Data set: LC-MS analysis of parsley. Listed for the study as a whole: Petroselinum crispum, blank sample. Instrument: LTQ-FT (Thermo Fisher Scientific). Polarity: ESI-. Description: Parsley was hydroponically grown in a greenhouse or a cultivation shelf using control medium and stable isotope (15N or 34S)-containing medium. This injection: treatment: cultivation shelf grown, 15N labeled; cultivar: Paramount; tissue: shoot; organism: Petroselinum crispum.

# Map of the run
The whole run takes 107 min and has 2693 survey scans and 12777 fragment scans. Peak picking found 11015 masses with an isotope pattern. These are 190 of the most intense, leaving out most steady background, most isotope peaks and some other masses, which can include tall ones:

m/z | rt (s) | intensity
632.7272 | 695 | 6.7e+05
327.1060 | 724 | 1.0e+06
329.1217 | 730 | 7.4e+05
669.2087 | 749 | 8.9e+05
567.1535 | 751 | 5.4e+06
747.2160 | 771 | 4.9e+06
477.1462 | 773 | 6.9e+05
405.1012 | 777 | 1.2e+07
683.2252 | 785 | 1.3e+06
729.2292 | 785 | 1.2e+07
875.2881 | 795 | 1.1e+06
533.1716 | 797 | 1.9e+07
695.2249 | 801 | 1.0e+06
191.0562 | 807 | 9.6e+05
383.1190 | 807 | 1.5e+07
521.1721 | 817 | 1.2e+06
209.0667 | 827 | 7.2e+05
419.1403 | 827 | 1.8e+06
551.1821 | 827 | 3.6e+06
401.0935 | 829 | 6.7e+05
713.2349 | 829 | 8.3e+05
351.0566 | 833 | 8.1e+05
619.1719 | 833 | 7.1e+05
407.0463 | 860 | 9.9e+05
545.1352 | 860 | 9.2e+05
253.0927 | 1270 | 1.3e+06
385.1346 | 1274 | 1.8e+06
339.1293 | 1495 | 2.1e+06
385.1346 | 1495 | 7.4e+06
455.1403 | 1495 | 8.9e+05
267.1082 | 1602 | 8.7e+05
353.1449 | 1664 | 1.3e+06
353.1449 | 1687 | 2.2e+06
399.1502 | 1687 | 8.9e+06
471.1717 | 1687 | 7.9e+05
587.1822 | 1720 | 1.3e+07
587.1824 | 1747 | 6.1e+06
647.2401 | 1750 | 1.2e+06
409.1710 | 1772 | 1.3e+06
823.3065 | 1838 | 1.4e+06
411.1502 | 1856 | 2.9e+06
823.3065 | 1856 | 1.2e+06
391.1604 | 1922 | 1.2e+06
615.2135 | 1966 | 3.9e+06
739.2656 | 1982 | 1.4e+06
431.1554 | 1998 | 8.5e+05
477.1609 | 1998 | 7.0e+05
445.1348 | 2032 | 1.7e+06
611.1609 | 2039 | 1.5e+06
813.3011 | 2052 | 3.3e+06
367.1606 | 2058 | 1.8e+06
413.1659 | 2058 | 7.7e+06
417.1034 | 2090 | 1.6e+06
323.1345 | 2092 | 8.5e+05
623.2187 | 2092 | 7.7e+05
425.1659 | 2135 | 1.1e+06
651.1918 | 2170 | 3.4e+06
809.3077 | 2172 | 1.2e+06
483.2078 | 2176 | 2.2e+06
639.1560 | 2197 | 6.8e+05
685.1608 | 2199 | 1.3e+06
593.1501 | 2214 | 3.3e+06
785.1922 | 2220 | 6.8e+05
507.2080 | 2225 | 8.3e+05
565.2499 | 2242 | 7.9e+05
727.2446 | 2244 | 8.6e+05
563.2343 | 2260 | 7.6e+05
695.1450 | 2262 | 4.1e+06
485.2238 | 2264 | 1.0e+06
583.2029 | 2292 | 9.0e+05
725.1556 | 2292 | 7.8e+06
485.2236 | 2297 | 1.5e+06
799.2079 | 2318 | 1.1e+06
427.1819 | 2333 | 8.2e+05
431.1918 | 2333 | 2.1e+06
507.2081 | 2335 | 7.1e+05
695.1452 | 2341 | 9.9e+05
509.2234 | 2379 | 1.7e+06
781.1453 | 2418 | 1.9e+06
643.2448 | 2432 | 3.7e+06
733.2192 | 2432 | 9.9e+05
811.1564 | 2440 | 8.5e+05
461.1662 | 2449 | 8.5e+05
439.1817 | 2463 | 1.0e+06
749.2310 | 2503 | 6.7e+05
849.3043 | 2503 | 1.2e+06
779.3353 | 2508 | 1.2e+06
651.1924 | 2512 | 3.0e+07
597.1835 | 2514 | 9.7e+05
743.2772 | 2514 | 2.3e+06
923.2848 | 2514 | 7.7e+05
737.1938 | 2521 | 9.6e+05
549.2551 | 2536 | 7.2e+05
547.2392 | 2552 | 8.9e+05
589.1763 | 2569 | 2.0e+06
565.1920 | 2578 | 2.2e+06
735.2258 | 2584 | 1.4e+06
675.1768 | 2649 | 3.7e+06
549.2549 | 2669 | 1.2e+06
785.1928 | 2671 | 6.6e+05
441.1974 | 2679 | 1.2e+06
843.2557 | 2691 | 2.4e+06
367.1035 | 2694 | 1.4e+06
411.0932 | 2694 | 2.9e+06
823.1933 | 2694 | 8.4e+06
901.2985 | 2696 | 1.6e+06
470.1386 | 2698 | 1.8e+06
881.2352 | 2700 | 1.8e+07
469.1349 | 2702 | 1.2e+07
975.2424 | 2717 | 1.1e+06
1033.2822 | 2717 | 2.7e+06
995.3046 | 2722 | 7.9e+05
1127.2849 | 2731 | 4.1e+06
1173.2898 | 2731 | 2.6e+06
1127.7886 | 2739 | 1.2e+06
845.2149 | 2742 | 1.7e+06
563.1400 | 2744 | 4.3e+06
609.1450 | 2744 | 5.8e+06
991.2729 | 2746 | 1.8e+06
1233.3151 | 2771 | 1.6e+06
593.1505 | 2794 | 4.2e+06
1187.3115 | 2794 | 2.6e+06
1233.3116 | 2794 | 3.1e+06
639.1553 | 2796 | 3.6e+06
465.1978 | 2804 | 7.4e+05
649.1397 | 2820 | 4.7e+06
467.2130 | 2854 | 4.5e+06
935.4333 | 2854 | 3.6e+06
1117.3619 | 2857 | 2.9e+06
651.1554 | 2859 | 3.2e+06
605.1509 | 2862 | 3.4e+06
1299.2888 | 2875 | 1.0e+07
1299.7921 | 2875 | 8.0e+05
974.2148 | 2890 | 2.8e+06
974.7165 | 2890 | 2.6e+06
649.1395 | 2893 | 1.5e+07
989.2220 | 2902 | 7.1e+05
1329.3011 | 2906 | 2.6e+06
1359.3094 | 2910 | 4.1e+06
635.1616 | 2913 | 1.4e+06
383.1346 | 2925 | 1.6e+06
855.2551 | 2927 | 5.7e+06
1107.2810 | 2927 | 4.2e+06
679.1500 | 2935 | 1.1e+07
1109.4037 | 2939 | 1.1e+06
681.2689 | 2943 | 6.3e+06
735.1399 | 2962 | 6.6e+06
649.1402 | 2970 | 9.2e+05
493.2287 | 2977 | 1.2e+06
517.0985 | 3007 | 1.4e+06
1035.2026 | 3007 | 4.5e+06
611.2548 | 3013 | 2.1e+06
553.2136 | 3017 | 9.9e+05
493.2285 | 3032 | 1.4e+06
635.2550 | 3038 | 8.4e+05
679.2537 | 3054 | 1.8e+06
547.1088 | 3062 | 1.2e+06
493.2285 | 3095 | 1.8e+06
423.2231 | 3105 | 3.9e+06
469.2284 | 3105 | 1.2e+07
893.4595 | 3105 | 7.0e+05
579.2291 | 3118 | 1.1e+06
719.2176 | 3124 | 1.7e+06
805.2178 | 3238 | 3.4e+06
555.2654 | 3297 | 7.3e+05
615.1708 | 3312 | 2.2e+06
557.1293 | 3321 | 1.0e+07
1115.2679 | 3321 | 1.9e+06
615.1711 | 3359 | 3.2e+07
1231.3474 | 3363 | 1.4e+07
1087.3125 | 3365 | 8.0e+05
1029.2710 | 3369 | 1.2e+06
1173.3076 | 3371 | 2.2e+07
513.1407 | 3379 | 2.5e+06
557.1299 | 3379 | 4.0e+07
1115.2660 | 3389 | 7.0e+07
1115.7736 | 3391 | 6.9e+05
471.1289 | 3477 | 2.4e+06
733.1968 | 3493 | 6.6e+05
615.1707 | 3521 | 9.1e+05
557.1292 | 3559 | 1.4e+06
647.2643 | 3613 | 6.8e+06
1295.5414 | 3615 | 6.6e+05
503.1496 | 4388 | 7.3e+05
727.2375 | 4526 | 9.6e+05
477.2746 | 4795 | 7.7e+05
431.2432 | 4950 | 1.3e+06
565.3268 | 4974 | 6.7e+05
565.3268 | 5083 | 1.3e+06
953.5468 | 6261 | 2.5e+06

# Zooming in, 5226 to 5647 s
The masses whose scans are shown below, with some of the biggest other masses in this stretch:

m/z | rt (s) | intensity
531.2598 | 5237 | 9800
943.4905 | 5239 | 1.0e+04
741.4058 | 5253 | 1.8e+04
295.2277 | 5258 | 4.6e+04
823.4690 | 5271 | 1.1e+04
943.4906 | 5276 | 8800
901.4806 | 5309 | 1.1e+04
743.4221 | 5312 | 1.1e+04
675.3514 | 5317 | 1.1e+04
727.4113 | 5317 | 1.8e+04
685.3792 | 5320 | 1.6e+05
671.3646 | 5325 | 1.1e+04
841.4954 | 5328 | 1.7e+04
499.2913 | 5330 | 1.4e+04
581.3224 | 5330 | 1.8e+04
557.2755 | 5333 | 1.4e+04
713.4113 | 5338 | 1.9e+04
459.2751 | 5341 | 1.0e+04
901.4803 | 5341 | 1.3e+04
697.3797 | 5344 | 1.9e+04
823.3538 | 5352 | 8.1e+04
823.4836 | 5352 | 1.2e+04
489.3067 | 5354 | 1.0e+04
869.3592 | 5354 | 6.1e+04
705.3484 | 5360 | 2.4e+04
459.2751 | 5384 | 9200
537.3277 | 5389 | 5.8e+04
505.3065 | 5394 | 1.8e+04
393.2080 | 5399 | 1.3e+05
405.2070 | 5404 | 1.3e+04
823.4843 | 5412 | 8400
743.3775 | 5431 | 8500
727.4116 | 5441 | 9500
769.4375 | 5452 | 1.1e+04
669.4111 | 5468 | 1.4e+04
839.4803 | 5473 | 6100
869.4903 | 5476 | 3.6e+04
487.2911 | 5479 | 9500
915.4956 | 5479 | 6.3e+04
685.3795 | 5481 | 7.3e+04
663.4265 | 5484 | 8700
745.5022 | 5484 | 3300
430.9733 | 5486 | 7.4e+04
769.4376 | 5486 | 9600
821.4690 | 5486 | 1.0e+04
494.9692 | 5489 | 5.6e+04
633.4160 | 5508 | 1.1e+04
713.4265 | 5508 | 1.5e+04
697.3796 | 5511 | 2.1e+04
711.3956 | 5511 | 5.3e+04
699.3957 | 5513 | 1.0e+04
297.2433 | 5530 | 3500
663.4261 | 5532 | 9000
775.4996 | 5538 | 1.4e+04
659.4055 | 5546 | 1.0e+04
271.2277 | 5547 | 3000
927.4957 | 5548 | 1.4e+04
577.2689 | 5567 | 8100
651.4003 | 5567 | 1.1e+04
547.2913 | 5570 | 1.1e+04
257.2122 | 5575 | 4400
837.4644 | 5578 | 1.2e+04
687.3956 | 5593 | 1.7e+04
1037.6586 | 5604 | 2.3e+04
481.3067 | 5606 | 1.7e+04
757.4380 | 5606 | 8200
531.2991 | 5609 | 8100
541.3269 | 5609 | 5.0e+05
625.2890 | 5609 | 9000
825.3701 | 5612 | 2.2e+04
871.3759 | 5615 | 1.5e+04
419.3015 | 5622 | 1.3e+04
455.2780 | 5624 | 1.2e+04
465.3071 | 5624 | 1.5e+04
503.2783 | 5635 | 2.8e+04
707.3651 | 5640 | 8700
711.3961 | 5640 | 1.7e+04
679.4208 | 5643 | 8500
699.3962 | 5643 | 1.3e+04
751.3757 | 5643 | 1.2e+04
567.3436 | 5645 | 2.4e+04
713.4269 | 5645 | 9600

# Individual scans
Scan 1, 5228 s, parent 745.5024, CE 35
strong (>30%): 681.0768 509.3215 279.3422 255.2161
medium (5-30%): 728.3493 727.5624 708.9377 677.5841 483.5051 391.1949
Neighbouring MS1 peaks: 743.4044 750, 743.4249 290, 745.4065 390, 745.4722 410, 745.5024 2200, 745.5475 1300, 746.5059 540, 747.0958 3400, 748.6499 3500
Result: Ion formula probably C40H74O10P-. Some main peaks are unassigned, so the spectrum may be mixed.

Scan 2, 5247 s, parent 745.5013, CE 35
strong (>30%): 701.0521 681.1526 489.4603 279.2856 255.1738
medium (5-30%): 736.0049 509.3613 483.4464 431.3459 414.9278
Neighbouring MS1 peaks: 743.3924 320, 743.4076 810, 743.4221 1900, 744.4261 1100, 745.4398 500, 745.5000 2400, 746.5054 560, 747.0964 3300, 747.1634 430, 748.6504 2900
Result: Ion formula probably C40H74O10P-. Some main peaks are unassigned, so the spectrum may be mixed.

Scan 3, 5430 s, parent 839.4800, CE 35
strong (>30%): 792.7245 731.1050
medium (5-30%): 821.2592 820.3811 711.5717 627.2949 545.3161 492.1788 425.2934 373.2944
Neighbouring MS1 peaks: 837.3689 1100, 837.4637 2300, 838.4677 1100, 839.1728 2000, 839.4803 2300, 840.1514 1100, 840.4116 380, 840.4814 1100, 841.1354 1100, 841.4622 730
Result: Ion formula probably C44H71O15-. A better scan would help confirm this. Some main peaks are unassigned, so the spectrum may be mixed. The spectrum may be mixed.

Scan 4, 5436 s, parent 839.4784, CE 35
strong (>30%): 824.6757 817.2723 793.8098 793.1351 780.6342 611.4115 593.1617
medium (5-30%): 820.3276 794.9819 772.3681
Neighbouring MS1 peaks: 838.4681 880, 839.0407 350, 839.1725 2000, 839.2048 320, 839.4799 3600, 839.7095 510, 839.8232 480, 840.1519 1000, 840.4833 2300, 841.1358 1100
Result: Ion formula probably C44H71O15-. Some main peaks are unassigned, so the spectrum may be mixed. The spectrum may be mixed.

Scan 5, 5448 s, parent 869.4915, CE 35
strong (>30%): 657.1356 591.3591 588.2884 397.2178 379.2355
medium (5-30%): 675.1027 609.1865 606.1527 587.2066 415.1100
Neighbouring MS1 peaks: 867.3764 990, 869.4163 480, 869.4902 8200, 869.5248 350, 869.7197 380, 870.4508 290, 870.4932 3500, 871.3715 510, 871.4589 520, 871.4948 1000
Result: Ion formula probably C45H73O16-. A better scan would help confirm this. Confidence 0.78.
Peak formulas, by exact mass:
  379.2355 C18H35O8-
  397.2178 C28H29O2-
  415.1100 C14H23O14-
  591.3591 C26H55O14-

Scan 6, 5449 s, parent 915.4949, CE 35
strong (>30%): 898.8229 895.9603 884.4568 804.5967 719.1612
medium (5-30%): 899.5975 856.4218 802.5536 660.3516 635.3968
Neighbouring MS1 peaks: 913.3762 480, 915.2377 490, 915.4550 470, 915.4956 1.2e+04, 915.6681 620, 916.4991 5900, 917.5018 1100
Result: Ion formula probably C46H75O18-. This ion alone may not settle the call. Some main peaks are unassigned, so the spectrum may be mixed.

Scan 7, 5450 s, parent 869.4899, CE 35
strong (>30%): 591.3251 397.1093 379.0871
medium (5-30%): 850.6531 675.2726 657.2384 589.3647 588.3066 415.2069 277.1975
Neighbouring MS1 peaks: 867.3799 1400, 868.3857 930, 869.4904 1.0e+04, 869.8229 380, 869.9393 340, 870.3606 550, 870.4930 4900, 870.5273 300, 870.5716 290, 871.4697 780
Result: Ion formula probably C45H73O16-. A better scan would help confirm this. Confidence 0.78.
Peak formulas, by exact mass:
  277.1975 C21H25-
  379.0871 C14H19O12-
  397.1093 C25H17O5-
  415.2069 C31H27O-
  591.3251 C25H51O15-
  657.2384 C30H41O16-

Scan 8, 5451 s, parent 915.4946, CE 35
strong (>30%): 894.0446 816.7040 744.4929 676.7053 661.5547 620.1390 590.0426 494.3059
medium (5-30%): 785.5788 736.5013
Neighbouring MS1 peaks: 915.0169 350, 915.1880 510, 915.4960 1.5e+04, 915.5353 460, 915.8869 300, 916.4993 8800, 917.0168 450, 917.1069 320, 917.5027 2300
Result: Ion formula probably C46H75O18-. This ion alone may not settle the call. Some main peaks are unassigned, so the spectrum may be mixed.

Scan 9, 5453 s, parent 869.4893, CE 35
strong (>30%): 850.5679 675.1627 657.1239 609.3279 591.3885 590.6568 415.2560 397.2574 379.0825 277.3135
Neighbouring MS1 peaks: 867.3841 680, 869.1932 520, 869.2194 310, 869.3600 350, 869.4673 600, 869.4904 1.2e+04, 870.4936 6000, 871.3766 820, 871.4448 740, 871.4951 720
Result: Ion formula probably C45H73O16-.

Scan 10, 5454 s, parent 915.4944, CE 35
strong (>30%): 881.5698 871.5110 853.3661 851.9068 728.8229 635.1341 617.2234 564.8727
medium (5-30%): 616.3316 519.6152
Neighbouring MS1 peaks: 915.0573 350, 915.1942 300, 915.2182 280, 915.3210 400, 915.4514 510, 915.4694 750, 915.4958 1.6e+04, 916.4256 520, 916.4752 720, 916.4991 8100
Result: Ion formula probably C46H75O18-. This ion alone may not settle the call. Some main peaks are unassigned, so the spectrum may be mixed.

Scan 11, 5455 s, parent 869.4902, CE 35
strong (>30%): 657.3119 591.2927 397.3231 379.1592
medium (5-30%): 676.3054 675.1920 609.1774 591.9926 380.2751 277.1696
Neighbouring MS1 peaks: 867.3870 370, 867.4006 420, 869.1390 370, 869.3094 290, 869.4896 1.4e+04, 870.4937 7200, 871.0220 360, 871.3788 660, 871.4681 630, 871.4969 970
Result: Ion formula probably C45H73O16-. A better scan would help confirm this.

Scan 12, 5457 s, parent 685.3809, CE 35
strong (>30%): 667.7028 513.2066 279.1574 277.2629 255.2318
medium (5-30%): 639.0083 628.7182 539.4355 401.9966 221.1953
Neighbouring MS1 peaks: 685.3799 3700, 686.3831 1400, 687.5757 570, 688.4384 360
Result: Ion formula probably C35H57O13-. Some main peaks are unassigned, so the spectrum may be mixed.

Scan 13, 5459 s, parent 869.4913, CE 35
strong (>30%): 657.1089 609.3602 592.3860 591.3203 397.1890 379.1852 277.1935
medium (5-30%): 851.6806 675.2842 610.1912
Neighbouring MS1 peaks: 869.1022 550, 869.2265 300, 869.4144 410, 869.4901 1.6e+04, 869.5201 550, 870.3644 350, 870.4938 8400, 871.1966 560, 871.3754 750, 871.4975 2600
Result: Ion formula probably C45H73O16-. A better scan would help confirm this.

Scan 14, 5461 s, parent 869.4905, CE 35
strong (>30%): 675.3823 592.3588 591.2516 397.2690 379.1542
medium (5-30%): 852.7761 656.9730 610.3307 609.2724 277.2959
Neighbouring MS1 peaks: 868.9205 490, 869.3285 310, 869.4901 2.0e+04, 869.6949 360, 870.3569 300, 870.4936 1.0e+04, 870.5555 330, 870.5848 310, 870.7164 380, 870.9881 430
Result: Ion formula probably C45H73O16-. A better scan would help confirm this. Some main peaks are unassigned, so the spectrum may be mixed.

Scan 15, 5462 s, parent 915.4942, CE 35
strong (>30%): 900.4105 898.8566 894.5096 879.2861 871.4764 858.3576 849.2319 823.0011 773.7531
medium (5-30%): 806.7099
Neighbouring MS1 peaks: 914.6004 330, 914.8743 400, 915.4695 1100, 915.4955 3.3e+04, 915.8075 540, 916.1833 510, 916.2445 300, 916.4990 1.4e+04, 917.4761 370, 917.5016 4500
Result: Ion formula probably C46H75O18-. This ion alone may not settle the call. Some main peaks are unassigned, so the spectrum may be mixed.

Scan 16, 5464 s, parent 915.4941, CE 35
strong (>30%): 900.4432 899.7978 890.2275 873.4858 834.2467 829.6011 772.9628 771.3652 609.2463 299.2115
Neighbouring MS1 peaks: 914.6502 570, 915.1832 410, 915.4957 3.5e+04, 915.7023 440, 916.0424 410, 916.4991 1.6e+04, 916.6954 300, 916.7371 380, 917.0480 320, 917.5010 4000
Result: Ion formula probably C46H75O18-. This ion alone may not settle the call. Some main peaks are unassigned, so the spectrum may be mixed.

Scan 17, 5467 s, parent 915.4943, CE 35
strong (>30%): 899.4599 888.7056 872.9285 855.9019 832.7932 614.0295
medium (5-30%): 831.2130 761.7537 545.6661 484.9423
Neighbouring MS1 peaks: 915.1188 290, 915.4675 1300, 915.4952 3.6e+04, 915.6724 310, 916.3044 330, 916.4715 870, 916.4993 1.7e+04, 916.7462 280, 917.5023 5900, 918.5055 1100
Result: Ion formula probably C46H75O18-. This ion alone may not settle the call. Some main peaks are unassigned, so the spectrum may be mixed.

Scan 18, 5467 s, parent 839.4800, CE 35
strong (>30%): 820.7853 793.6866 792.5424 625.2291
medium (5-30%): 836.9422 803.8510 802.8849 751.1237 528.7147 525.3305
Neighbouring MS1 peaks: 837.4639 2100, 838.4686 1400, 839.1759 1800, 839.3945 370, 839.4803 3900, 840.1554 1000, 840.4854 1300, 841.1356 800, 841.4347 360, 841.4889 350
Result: Ion formula probably C44H71O15-. Some main peaks are unassigned, so the spectrum may be mixed.

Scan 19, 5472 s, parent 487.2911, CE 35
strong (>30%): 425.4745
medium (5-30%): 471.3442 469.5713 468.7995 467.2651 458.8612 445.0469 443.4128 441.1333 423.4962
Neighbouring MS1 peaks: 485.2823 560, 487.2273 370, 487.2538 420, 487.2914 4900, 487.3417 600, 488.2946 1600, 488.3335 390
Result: Ion formula probably C25H43O9-. Some main peaks are unassigned, so the spectrum may be mixed.

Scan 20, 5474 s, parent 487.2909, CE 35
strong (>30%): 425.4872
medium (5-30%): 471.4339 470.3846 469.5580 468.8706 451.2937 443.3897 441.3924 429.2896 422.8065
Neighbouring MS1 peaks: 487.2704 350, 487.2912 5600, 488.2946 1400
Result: Ion formula probably C25H43O9-. Some main peaks are unassigned, so the spectrum may be mixed.

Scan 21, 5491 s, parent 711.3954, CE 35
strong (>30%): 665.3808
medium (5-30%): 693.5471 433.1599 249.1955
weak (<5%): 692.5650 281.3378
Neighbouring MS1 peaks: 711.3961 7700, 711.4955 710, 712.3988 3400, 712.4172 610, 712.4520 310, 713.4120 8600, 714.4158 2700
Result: Ion formula probably C37H59O13-. A better scan would help confirm this.

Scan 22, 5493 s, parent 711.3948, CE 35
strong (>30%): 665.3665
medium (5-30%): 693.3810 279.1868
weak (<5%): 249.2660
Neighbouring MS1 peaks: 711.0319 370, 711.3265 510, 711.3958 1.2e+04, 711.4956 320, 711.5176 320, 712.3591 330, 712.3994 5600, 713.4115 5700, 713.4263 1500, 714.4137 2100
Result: Ion formula probably C37H59O13-. A better scan would help confirm this. Some main peaks are unassigned, so the spectrum may be mixed.

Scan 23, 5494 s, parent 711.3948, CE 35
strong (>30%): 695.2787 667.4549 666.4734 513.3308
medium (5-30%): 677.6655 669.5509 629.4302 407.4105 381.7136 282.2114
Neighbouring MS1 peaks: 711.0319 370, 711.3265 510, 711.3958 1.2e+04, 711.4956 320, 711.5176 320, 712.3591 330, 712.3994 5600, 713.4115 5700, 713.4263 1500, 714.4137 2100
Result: Ion formula probably C37H59O13-. A better scan would help confirm this. Some main peaks are unassigned, so the spectrum may be mixed.

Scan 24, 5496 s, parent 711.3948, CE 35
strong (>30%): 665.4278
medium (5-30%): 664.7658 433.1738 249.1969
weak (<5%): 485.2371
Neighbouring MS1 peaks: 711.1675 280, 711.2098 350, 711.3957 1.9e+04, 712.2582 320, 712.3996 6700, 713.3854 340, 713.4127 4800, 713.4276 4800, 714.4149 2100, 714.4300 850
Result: Ion formula probably C37H59O13-. A better scan would help confirm this. Some main peaks are unassigned, so the spectrum may be mixed.

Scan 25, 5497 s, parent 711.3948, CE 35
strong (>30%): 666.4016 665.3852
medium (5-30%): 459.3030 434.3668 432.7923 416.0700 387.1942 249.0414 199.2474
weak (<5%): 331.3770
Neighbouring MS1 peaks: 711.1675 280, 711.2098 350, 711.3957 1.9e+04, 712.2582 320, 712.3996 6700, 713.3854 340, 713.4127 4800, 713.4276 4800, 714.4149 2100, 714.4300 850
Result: C37H59O13-; most likely C36H58O11 as [M+HCOO]-. No structure assigned. Confidence 0.74.
Peak formulas, by exact mass:
  249.0414 C12H9O6-
  666.4016 C36H58O11-•
Structure candidates for C36H58O11 [M+HCOO]-, most likely first:
  Lucyoside R, CC1(C)CC2C3=CCC4C5(C)CC(O)C(OC6OC(CO)C(O)C(O)C6O)C(C)(CO)C5CCC4(C)C3(C)CCC2(C(=O)O)CC1O: 0.18
  CC1(C)CCC2(C(=O)O)CCC3(C)C(=CCC4C5(C)CC(O)C(OC6OC(CO)C(O)C(O)C6O)C(C)(CO)C5C(O)CC43C)C2C1: 0.04
  something else: 0.78

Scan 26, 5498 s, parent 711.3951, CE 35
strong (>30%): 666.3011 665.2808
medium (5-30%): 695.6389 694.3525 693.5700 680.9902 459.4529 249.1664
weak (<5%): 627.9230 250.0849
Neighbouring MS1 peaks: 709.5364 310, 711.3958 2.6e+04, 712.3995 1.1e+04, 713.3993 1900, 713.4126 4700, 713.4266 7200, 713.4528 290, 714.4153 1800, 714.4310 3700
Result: Ion formula probably C37H59O13-. A better scan would help confirm this. Some main peaks are unassigned, so the spectrum may be mixed.

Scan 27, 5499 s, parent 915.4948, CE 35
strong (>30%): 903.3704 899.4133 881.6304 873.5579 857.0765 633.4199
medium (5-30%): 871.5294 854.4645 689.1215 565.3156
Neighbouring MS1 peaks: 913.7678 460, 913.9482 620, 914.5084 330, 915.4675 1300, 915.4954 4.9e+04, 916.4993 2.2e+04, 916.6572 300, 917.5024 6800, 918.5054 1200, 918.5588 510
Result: Ion formula probably C46H75O18-. Some main peaks are unassigned, so the spectrum may be mixed.

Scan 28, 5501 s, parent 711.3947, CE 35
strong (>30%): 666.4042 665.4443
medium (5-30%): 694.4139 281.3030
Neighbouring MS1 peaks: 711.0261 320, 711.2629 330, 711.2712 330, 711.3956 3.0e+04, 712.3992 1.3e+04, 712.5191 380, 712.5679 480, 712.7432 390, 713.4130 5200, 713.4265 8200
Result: Ion formula probably C37H59O13-. A better scan would help confirm this.

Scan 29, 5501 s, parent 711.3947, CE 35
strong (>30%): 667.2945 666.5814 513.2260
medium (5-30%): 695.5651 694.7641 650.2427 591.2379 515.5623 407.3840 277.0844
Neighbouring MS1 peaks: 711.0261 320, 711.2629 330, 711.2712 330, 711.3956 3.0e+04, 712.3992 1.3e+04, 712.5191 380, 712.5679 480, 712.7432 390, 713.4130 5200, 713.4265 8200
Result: Ion formula probably C37H59O13-. A better scan would help confirm this. Some main peaks are unassigned, so the spectrum may be mixed.

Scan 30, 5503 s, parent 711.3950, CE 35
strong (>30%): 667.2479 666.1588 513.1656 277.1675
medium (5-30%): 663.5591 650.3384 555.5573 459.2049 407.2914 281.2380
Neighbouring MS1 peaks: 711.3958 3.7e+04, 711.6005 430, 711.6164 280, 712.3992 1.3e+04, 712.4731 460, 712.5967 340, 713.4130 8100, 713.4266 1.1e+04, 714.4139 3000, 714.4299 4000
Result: Ion formula probably C37H59O13-. A better scan would help confirm this. Some main peaks are unassigned, so the spectrum may be mixed.

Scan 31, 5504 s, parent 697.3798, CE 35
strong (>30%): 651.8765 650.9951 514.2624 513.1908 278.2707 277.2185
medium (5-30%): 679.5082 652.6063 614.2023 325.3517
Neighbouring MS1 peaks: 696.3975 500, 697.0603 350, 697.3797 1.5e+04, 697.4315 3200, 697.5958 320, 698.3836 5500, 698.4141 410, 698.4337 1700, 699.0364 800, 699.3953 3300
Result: Ion formula probably C36H57O13-. Some main peaks are unassigned, so the spectrum may be mixed.

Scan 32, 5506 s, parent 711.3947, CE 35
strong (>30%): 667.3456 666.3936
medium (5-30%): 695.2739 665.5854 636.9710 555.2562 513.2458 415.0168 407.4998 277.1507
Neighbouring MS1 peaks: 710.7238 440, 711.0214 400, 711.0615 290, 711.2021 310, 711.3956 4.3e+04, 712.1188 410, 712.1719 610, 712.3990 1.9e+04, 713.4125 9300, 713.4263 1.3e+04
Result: Ion formula probably C37H59O13-. A better scan would help confirm this. Some main peaks are unassigned, so the spectrum may be mixed.

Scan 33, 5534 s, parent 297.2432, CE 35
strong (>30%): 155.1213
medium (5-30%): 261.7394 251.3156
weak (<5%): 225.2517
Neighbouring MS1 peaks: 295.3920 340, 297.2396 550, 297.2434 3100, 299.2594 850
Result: Ion formula probably C18H33O3-. Some main peaks are unassigned, so the spectrum may be mixed.

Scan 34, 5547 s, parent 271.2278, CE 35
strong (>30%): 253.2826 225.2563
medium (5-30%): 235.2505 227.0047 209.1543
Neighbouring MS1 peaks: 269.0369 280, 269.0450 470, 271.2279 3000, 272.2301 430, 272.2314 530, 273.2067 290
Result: Ion formula probably C16H31O3-. Some main peaks are unassigned, so the spectrum may be mixed.

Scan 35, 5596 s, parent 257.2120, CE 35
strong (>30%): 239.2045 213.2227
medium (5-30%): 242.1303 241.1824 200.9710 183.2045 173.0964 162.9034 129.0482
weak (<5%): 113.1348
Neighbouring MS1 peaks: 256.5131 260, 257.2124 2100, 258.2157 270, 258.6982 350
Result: Ion formula probably C15H29O3-.

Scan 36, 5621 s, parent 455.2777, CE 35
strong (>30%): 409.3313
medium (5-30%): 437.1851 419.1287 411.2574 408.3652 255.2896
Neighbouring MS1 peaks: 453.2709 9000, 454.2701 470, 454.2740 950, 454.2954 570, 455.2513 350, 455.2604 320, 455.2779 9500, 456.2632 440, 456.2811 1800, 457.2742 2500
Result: Ion formula probably C22H44ClO7-. This ion alone may not settle the call. Some main peaks are unassigned, so the spectrum may be mixed.

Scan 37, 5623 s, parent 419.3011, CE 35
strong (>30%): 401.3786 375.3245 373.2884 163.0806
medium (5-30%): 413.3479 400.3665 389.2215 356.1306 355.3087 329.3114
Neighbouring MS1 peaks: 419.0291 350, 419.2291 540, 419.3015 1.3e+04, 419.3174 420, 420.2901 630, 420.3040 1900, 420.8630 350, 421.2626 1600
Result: Appears at about the same time as scan 36, and together they fit one molecule, C22H44O7, as [M+Cl]- there and [M-H]- here. That would make the ion C22H43O7-.

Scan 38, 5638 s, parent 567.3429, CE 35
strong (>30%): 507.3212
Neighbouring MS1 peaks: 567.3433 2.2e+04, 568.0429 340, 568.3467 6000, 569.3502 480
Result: Ion formula probably C33H47N2O6-. Confidence 0.64.
Peak formulas, by exact mass:
  507.3212 C31H43N2O4-

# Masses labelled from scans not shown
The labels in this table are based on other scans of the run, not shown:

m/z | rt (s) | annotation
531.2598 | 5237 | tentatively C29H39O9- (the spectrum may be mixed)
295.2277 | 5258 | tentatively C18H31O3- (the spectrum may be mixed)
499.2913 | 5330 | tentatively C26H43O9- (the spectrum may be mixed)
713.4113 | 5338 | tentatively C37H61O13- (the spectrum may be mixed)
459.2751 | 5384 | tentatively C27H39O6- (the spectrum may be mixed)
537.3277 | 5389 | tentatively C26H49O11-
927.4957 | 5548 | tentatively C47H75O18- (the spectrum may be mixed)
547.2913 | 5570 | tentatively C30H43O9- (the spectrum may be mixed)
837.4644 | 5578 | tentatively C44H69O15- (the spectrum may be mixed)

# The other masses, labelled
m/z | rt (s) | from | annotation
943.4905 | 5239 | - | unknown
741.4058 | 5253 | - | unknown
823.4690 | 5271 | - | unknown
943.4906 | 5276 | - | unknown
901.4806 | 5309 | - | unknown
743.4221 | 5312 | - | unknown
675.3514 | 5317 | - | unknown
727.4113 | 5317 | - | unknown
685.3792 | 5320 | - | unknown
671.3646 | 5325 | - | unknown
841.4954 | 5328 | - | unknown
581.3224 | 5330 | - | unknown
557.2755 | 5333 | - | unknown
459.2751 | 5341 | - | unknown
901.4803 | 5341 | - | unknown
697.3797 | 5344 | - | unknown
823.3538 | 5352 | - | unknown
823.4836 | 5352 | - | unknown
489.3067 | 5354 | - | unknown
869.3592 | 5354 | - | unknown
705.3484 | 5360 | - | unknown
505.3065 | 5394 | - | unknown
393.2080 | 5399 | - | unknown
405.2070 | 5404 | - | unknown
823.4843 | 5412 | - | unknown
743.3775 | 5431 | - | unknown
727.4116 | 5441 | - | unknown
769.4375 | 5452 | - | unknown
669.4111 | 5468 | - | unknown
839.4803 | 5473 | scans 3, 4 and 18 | tentatively C44H71O15- (the spectrum may be mixed)
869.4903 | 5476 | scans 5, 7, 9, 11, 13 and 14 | tentatively C45H73O16-
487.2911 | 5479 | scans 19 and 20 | tentatively C25H43O9- (the spectrum may be mixed)
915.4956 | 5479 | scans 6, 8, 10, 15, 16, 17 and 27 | tentatively C46H75O18- (the spectrum may be mixed)
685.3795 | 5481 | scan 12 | tentatively C35H57O13- (the spectrum may be mixed)
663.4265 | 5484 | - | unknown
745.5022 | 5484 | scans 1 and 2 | tentatively C40H74O10P- (the spectrum may be mixed)
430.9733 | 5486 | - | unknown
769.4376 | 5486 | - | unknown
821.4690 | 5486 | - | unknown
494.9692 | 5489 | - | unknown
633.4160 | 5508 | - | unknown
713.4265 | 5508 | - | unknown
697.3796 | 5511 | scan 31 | tentatively C36H57O13- (the spectrum may be mixed)
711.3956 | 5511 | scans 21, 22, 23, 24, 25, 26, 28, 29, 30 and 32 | probably C36H58O11 [M+HCOO]-
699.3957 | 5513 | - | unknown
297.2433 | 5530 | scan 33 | tentatively C18H33O3- (the spectrum may be mixed)
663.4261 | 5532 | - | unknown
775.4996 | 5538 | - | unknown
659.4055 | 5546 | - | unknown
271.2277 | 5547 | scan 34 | tentatively C16H31O3- (the spectrum may be mixed)
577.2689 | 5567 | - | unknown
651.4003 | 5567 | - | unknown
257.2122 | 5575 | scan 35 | tentatively C15H29O3-
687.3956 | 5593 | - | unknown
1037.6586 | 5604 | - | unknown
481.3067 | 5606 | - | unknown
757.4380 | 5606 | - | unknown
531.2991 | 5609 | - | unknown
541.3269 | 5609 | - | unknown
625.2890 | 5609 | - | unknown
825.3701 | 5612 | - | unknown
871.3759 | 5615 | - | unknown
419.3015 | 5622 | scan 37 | tentatively C22H43O7- (the spectrum may be mixed), which with 465.3071 and 455.2780 fits [M-H]- of C22H44O7
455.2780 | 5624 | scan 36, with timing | probably [M+Cl]- of the molecule that gives 419.3015 (tentatively C22H44O7)
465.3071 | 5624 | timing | probably [M+HCOO]- of the molecule that gives 419.3015 (tentatively C22H44O7)
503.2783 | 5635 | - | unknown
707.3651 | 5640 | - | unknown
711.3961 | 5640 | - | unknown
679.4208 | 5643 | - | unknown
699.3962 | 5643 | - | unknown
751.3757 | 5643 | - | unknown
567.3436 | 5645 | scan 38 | tentatively C33H47N2O6-
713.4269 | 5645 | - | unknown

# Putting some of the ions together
- At 5622 s, 3 masses probably come from one molecule, C22H44O7: 419.3015 [M-H]-, 465.3071 [M+HCOO]- and 455.2780 [M+Cl]-.